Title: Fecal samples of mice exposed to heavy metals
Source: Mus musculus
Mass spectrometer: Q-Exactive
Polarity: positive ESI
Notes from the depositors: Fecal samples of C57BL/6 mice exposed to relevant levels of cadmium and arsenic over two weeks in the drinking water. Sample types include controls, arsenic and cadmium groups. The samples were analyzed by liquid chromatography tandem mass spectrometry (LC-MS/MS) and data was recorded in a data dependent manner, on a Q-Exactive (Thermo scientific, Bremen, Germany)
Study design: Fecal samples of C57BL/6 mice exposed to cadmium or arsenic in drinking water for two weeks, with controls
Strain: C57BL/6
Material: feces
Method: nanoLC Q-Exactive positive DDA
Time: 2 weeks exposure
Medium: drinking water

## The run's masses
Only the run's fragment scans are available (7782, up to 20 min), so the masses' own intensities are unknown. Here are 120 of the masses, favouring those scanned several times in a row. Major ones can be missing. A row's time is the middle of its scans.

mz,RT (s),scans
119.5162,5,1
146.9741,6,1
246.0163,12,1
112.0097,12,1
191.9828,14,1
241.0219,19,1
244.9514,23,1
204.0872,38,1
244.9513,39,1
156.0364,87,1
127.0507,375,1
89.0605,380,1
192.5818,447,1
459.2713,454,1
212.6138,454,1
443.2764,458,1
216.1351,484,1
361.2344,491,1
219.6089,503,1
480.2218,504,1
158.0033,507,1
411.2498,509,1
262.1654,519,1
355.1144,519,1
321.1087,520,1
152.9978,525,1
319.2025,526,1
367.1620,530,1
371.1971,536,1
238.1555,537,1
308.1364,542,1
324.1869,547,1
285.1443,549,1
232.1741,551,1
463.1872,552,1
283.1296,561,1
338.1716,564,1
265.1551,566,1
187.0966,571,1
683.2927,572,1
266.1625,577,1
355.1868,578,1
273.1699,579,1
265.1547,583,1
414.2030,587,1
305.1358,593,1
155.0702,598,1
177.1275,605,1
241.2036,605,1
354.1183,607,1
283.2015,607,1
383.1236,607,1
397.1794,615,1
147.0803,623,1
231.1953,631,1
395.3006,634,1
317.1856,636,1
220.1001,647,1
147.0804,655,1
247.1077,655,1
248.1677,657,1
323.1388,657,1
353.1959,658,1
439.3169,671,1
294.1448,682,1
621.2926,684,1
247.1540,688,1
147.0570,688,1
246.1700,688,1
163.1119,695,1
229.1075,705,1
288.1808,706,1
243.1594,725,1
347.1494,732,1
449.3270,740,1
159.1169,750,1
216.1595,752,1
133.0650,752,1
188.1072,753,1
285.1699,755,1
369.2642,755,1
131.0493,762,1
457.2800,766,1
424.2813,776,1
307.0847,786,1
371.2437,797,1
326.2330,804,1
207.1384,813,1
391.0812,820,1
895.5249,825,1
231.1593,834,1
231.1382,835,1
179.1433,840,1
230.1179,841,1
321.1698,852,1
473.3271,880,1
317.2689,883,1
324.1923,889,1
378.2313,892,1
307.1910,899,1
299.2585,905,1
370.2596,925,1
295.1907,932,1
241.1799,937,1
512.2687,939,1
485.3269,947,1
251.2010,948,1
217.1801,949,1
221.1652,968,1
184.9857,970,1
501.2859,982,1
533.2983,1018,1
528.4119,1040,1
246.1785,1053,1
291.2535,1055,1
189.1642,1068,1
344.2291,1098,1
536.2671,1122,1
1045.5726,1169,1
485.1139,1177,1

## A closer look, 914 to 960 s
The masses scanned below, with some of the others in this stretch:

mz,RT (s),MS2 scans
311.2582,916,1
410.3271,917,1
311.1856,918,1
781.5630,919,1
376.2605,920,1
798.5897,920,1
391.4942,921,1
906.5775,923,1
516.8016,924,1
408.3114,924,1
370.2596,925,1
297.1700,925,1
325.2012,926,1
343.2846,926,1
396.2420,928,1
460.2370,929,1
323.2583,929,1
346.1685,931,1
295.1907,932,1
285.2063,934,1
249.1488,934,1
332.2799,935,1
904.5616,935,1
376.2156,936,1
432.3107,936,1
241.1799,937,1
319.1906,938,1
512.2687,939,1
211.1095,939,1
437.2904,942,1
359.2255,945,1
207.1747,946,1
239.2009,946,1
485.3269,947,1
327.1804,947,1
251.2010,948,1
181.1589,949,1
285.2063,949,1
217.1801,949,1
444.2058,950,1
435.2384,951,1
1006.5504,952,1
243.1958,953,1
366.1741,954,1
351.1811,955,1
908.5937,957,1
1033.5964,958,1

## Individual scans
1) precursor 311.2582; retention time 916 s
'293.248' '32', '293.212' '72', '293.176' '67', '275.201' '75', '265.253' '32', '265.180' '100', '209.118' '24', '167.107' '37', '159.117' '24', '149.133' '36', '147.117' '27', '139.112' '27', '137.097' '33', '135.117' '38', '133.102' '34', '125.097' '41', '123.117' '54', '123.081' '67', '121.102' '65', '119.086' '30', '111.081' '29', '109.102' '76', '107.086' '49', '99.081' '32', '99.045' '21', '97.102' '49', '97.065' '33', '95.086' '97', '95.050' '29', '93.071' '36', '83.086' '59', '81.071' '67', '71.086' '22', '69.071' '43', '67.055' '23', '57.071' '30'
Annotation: Composition C19H35O3+; not identified further.
Peaks:
- 57.071 C4H9+
- 67.055 C5H7+
- 69.071 C5H9+
- 71.086 C5H11+
- 81.071 C6H9+
- 83.086 C6H11+
- 93.071 C7H9+
- 95.050 C6H7O+
- 95.086 C7H11+
- 97.065 C6H9O+
- 97.102 C7H13+
- 99.045 C5H7O2+
- 99.081 C6H11O+
- 107.086 C8H11+
- 109.102 C8H13+
- 111.081 C7H11O+
- 119.086 C9H11+
- 121.102 C9H13+
- 123.081 C8H11O+
- 123.117 C9H15+
- 125.097 C8H13O+
- 133.102 C10H13+
- 135.117 C10H15+
- 137.097 C9H13O+
- 139.112 C9H15O+
- 147.117 C11H15+
- 149.133 C11H17+
- 159.117 C12H15+
- 167.107 C10H15O2+
- 265.253 C18H33O+ (loss of CH2O2)
- 293.248 C19H33O2+ (loss of H2O)

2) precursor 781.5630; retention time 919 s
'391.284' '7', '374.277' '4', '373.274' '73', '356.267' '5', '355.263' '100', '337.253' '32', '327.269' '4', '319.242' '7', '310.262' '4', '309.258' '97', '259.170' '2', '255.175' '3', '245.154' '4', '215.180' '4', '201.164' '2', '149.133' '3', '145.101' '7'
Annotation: Composition C48H77O8+; not identified further. Class: Steroids and steroid derivatives.
Peaks:
- 145.101 C11H13+
- 309.258 C23H33+
- 319.242 C24H31+
- 337.253 C24H33O+
- 373.274 C24H37O3+
- 391.284 C24H39O4+

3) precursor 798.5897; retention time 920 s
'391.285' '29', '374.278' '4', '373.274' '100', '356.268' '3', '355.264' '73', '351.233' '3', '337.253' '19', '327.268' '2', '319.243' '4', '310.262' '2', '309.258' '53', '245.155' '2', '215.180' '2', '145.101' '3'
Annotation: [2M+NH4]+ of C24H38O4; probably 12-Ketolithocholic acid, CC(CCC(=O)O)C1CCC2C3CCC4CC(O)CCC4(C)C3CC(=O)C12C or a near isomer. This ion alone may not settle the call.
Peaks:
- 309.258 C23H33+
- 337.253 C24H33O+
- 355.264 C24H35O2+
- 373.274 C24H37O3+
- 391.285 C24H39O4+

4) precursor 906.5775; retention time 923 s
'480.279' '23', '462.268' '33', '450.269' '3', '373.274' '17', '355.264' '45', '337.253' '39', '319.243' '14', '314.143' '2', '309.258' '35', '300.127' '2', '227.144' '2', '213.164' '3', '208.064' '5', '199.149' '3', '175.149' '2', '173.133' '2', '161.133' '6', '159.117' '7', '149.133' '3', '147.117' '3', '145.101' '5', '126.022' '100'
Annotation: Likely formula C50H83NO11S ([M+H]+, ion C50H84NO11S+). Class: Steroids and steroid derivatives.
Peaks:
- 126.022 C2H8NO3S+
- 145.101 C11H13+
- 159.117 C12H15+
- 161.133 C12H17+
- 208.064 C7H14NO4S+
- 309.258 C23H33+
- 319.243 C24H31+
- 337.253 C24H33O+
- 355.264 C24H35O2+
- 373.274 C24H37O3+
- 462.268 C26H40NO4S+
- 480.279 C26H42NO5S+

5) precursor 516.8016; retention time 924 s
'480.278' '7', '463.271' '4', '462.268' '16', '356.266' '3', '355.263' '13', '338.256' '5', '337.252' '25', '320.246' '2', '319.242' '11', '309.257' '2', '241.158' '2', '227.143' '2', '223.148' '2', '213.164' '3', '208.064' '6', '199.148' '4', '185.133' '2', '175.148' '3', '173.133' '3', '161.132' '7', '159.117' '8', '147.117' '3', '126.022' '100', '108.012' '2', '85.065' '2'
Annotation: Low-mass fragments fit 161.132 C12H17+, 159.117 C12H15+.

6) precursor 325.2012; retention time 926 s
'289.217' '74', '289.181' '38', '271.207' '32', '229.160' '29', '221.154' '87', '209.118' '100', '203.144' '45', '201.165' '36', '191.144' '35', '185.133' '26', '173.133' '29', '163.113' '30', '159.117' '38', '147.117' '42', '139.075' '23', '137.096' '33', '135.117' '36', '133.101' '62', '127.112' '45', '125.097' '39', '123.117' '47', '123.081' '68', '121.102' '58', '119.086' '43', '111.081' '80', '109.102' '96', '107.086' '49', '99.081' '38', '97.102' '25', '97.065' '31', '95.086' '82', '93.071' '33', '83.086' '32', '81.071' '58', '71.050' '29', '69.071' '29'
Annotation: Likely formula C18H28O5 ([M+H]+, ion C18H29O5+).
Peaks:
- 69.071 C5H9+
- 71.050 C4H7O+
- 81.071 C6H9+
- 83.086 C6H11+
- 93.071 C7H9+
- 95.086 C7H11+
- 97.065 C6H9O+
- 97.102 C7H13+
- 99.081 C6H11O+
- 107.086 C8H11+
- 109.102 C8H13+
- 111.081 C7H11O+
- 119.086 C9H11+
- 121.102 C9H13+
- 123.081 C8H11O+
- 123.117 C9H15+
- 125.097 C8H13O+
- 127.112 C8H15O+
- 133.101 C10H13+
- 135.117 C10H15+
- 137.096 C9H13O+
- 139.075 C8H11O2+
- 147.117 C11H15+
- 159.117 C12H15+
- 163.113 C11H15O+
- 173.133 C13H17+
- 191.144 C13H19O+
- 201.165 C15H21+
- 203.144 C14H19O+
- 209.118 C12H17O3+
- 221.154 C14H21O2+
- 229.160 C16H21O+
- 289.181 C18H25O3+ (loss of 2 H2O)

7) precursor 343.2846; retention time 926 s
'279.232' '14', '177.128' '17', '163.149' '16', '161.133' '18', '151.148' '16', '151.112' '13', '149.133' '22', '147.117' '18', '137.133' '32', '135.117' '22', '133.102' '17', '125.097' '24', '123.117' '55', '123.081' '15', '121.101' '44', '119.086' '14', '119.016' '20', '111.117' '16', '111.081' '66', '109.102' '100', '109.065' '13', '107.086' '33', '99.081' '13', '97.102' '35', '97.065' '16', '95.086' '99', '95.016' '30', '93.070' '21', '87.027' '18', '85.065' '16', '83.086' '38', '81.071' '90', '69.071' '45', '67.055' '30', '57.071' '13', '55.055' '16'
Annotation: Likely formula C20H38O4 ([M+H]+, ion C20H39O4+).
Peaks:
- 55.055 C4H7+
- 57.071 C4H9+
- 67.055 C5H7+
- 69.071 C5H9+
- 81.071 C6H9+
- 83.086 C6H11+
- 85.065 C5H9O+
- 93.070 C7H9+
- 95.086 C7H11+
- 97.065 C6H9O+
- 97.102 C7H13+
- 99.081 C6H11O+
- 107.086 C8H11+
- 109.065 C7H9O+
- 109.102 C8H13+
- 111.081 C7H11O+
- 111.117 C8H15+
- 119.086 C9H11+
- 121.101 C9H13+
- 123.081 C8H11O+
- 123.117 C9H15+
- 125.097 C8H13O+
- 133.102 C10H13+
- 135.117 C10H15+
- 137.133 C10H17+
- 147.117 C11H15+
- 149.133 C11H17+
- 151.112 C10H15O+
- 151.148 C11H19+
- 161.133 C12H17+
- 163.149 C12H19+
- 177.128 C12H17O+
- 279.232 C18H31O2+

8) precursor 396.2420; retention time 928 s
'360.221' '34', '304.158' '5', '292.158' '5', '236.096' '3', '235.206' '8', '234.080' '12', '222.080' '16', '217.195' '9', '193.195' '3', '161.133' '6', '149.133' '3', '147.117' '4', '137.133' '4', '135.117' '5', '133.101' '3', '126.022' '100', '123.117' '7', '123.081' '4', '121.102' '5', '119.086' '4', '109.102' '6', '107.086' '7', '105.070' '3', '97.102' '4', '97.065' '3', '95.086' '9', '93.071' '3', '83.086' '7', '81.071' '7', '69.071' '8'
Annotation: Likely formula C18H37NO6S ([M+H]+, ion C18H38NO6S+). Class: Fatty Acyls.
Ranked candidates for C18H37NO6S [M+H]+:
- O=C(CCCCCCCCC(O)CCCCCCO)NCCS(=O)(=O)O (in silico) (0.13)
- CCCCCCCCCC(O)(CO)CCC(C)C(=O)NCCS(=O)(=O)O (in silico) (0.03)
- none of these (0.84)
Peaks:
- 69.071 C5H9+
- 81.071 C6H9+
- 83.086 C6H11+
- 95.086 C7H11+
- 107.086 C8H11+
- 109.102 C8H13+
- 119.086 C9H11+
- 121.102 C9H13+
- 123.117 C9H15+
- 126.022 C2H8NO3S+
- 135.117 C10H15+
- 137.133 C10H17+
- 147.117 C11H15+
- 161.133 C12H17+
- 222.080 C8H16NO4S+
- 235.206 C16H27O+
- 292.158 C13H26NO4S+
- 360.221 C18H34NO4S+ (loss of 2 H2O)

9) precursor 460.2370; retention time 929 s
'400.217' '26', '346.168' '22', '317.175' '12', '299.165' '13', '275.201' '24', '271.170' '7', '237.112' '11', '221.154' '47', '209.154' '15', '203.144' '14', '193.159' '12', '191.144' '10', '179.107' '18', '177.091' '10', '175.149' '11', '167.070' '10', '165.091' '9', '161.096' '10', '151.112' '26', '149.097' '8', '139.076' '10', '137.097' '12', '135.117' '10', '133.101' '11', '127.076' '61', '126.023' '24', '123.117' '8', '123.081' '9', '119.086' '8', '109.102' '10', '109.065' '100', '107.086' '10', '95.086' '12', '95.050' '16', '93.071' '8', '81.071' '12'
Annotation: Ranked ion formulas (unconfirmed): C22H38NO7S+, score 0.48. Precursor loses C2H4O2 to 400.217. Low-mass fragments fit 151.112 C10H15O+, 149.097 C10H13O+, 137.097 C9H13O+, 135.117 C10H15+, 133.101 C10H13+, 127.076 C7H11O2+, 123.117 C9H15+, 123.081 C8H11O+, 119.086 C9H11+, 109.102 C8H13+, 109.065 C7H9O+, 107.086 C8H11+, 95.086 C7H11+, 95.050 C6H7O+, 93.071 C7H9+, 81.071 C6H9+.

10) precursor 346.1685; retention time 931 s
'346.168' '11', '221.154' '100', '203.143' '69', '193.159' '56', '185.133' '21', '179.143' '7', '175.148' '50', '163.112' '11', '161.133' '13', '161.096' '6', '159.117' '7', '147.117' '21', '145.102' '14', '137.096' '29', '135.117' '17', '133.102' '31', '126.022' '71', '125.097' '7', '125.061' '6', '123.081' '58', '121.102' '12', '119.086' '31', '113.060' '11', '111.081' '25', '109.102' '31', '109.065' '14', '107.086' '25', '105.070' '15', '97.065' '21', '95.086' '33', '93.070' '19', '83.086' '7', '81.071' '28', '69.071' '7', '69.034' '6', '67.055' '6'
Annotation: Likely formula C16H27NO5S ([M+H]+, ion C16H28NO5S+).
Peaks:
- 67.055 C5H7+
- 69.034 C4H5O+
- 69.071 C5H9+
- 81.071 C6H9+
- 83.086 C6H11+
- 93.070 C7H9+
- 95.086 C7H11+
- 97.065 C6H9O+
- 105.070 C8H9+
- 107.086 C8H11+
- 109.065 C7H9O+
- 109.102 C8H13+
- 111.081 C7H11O+
- 113.060 C6H9O2+
- 119.086 C9H11+
- 121.102 C9H13+
- 123.081 C8H11O+
- 125.061 C7H9O2+
- 125.097 C8H13O+
- 126.022 C2H8NO3S+
- 133.102 C10H13+
- 135.117 C10H15+
- 137.096 C9H13O+
- 145.102 C11H13+
- 147.117 C11H15+
- 159.117 C12H15+
- 161.096 C11H13O+
- 161.133 C12H17+
- 163.112 C11H15O+
- 175.148 C13H19+
- 179.143 C12H19O+
- 185.133 C14H17+
- 193.159 C13H21O+
- 203.143 C14H19O+
- 221.154 C14H21O2+
- 346.168 C16H28NO5S+ (precursor)

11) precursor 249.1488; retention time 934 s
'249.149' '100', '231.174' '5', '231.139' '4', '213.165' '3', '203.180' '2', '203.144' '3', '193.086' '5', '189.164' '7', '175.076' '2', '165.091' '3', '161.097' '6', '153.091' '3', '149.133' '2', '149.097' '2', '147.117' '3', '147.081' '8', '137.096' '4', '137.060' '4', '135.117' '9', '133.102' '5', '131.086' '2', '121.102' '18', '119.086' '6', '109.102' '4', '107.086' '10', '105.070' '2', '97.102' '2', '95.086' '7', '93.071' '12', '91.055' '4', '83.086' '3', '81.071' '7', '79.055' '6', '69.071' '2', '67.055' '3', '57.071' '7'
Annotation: Composition C15H21O3+; not identified further. A better scan would help confirm this.
Peaks:
- 57.071 C4H9+
- 67.055 C5H7+
- 69.071 C5H9+
- 79.055 C6H7+
- 81.071 C6H9+
- 83.086 C6H11+
- 91.055 C7H7+
- 93.071 C7H9+
- 95.086 C7H11+
- 97.102 C7H13+
- 105.070 C8H9+
- 107.086 C8H11+
- 109.102 C8H13+
- 119.086 C9H11+
- 121.102 C9H13+
- 131.086 C10H11+
- 133.102 C10H13+
- 135.117 C10H15+
- 137.060 C8H9O2+
- 137.096 C9H13O+
- 147.081 C10H11O+
- 147.117 C11H15+
- 149.097 C10H13O+
- 149.133 C11H17+
- 153.091 C9H13O2+ (loss of C6H8O)
- 161.097 C11H13O+ (loss of C4H8O2)
- 165.091 C10H13O2+ (loss of C5H8O)
- 175.076 C11H11O2+ (loss of C4H10O)
- 193.086 C11H13O3+ (loss of C4H8)
- 203.144 C14H19O+ (loss of CH2O2)
- 231.139 C15H19O2+ (loss of H2O)
- 249.149 C15H21O3+ (precursor)

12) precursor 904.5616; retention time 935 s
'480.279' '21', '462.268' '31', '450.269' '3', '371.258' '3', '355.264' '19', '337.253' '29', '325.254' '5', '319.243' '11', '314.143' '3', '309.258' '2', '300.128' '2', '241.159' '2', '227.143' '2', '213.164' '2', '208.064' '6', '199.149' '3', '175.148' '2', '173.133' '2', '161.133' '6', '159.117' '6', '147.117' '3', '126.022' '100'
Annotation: Low-mass fragments fit 161.133 C12H17+, 159.117 C12H15+.

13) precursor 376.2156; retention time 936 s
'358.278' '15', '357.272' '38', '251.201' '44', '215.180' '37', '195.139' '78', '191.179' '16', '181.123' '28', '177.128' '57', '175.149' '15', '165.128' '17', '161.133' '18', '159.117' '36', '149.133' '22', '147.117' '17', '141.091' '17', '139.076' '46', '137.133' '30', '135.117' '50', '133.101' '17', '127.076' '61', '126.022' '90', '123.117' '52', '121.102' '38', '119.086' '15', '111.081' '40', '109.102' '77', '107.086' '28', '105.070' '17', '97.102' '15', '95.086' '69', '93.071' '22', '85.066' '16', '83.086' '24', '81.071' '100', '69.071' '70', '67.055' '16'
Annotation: Ranked ion formulas (unconfirmed): C18H34NO5S+, score 0.58. Top candidate: [M+H]+ of C18H33NO5S. If C18H34NO5S+: peaks explained: 251.201 C16H27O2+, 215.180 C16H23+, 195.139 C12H19O2+, 191.179 C14H23+, 181.123 C11H17O2+, 177.128 C12H17O+, 175.149 C13H19+, 165.128 C11H17O+, 161.133 C12H17+, 159.117 C12H15+, 149.133 C11H17+, 147.117 C11H15+, 141.091 C8H13O2+, 139.076 C8H11O2+, 137.133 C10H17+, 135.117 C10H15+, 133.101 C10H13+, 127.076 C7H11O2+, 126.022 C2H8NO3S+, 123.117 C9H15+, 121.102 C9H13+, 119.086 C9H11+, 111.081 C7H11O+, 109.102 C8H13+, 107.086 C8H11+, 105.070 C8H9+, 97.102 C7H13+, 95.086 C7H11+, 93.071 C7H9+, 85.066 C5H9O+, 83.086 C6H11+, 81.071 C6H9+, 69.071 C5H9+, 67.055 C5H7+.

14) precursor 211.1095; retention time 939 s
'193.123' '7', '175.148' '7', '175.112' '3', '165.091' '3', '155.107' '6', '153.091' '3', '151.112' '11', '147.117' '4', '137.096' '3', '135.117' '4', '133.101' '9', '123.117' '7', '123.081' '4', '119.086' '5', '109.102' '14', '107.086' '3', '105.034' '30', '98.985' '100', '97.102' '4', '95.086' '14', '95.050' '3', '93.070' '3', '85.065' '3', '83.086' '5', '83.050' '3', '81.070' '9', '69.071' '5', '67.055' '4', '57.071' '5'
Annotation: [M+H]+ of C8H19O4P; a weak lead is Di-n-butyl phosphate, CCCCOP(=O)(O)OCCCC or something close to it. Class: Organic phosphoric acids and derivatives.
Ranked candidates for C8H19O4P [M+H]+:
- Di-n-butyl phosphate, CCCCOP(=O)(O)OCCCC (0.37)
- none of these (0.63)
Peaks:
- 57.071 C4H9+
- 69.071 C5H9+
- 81.070 C6H9+
- 83.086 C6H11+
- 95.086 C7H11+
- 98.985 H4O4P+
- 109.102 C8H13+

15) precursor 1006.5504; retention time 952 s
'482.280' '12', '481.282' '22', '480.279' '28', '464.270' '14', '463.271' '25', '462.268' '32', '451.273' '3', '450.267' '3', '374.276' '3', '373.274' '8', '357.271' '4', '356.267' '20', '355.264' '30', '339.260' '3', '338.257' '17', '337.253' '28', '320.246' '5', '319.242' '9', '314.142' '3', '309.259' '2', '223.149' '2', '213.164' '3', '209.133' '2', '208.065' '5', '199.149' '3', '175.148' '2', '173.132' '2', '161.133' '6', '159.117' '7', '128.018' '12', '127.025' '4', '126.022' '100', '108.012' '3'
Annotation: Low-mass fragments fit 161.133 C12H17+, 159.117 C12H15+.

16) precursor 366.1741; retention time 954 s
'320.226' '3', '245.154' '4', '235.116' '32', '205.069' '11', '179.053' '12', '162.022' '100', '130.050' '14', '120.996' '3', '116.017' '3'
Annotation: Ranked ion formulas (unconfirmed): C19H28NO4S+, score 0.86. Top candidate: [M+H]+ of C19H27NO4S. If C19H28NO4S+: fragments: 235.116 C14H19OS+, 205.069 C12H13OS+, 179.053 C10H11OS+, 162.022 C5H8NO3S+, 130.050 C5H8NO3+.

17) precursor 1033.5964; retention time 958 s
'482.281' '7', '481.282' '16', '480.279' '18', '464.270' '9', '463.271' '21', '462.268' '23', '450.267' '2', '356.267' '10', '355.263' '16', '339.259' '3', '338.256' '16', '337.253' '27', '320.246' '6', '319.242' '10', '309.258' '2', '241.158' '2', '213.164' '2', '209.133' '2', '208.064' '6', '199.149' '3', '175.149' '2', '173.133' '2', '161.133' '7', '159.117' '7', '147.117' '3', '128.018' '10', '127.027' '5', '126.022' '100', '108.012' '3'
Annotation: Low-mass fragments fit 161.133 C12H17+, 159.117 C12H15+.

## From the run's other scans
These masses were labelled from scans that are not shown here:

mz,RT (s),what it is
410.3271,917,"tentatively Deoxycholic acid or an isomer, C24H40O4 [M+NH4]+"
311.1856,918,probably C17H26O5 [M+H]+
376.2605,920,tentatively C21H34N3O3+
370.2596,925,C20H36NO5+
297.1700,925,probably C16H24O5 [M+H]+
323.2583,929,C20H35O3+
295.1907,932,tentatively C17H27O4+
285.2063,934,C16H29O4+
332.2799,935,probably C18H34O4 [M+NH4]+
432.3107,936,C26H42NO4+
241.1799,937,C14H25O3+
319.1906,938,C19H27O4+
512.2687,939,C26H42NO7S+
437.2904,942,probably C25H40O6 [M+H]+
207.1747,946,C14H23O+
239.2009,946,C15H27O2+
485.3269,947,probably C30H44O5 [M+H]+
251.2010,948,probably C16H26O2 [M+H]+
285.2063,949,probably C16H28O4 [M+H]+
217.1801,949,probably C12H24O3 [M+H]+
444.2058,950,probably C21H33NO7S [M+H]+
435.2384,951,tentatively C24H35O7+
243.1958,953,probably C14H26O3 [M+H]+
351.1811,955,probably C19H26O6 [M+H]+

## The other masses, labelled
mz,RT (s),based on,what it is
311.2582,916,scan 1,C19H35O3+
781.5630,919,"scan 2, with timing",probably [2M+H]+ of the molecule that gives 798.5897 (likely 12-Ketolithocholic acid or an isomer)
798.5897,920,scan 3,"likely 12-Ketolithocholic acid or an isomer, C24H38O4 [2M+NH4]+"
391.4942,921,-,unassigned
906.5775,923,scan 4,probably C50H83NO11S [M+H]+
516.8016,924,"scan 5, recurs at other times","unassigned (perhaps background, or a peak's tail)"
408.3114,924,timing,probably [M+NH4]+ of the molecule that gives 798.5897 (likely 12-Ketolithocholic acid or an isomer)
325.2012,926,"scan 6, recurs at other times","probably C18H28O5 [M+H]+ (perhaps background, or a peak's tail)"
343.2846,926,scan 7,probably C20H38O4 [M+H]+
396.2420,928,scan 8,probably C18H37NO6S [M+H]+
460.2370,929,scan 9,unassigned
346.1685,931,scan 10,probably C16H27NO5S [M+H]+
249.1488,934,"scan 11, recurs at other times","probably C15H21O3+ (perhaps background, or a peak's tail)"
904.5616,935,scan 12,unassigned
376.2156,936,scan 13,unassigned
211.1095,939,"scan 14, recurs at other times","tentatively Di-n-butyl phosphate or an isomer, C8H19O4P [M+H]+, usually a lab contaminant (perhaps background, or a peak's tail)"
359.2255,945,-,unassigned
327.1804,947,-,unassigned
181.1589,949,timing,probably [M+H-2H2O]+ of the molecule that gives 217.1801 (C12H24O3)
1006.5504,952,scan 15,unassigned
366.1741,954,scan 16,unassigned
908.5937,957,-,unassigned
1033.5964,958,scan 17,unassigned

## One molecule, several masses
- At 920 s, 3 masses probably come from one molecule, likely 12-Ketolithocholic acid or an isomer (C24H38O4): 798.5897 [2M+NH4]+, 408.3114 [M+NH4]+ and 781.5630 [2M+H]+.
- At 949 s, 2 masses probably come from one molecule, C12H24O3: 217.1801 [M+H]+ and 181.1589 [M+H-2H2O]+.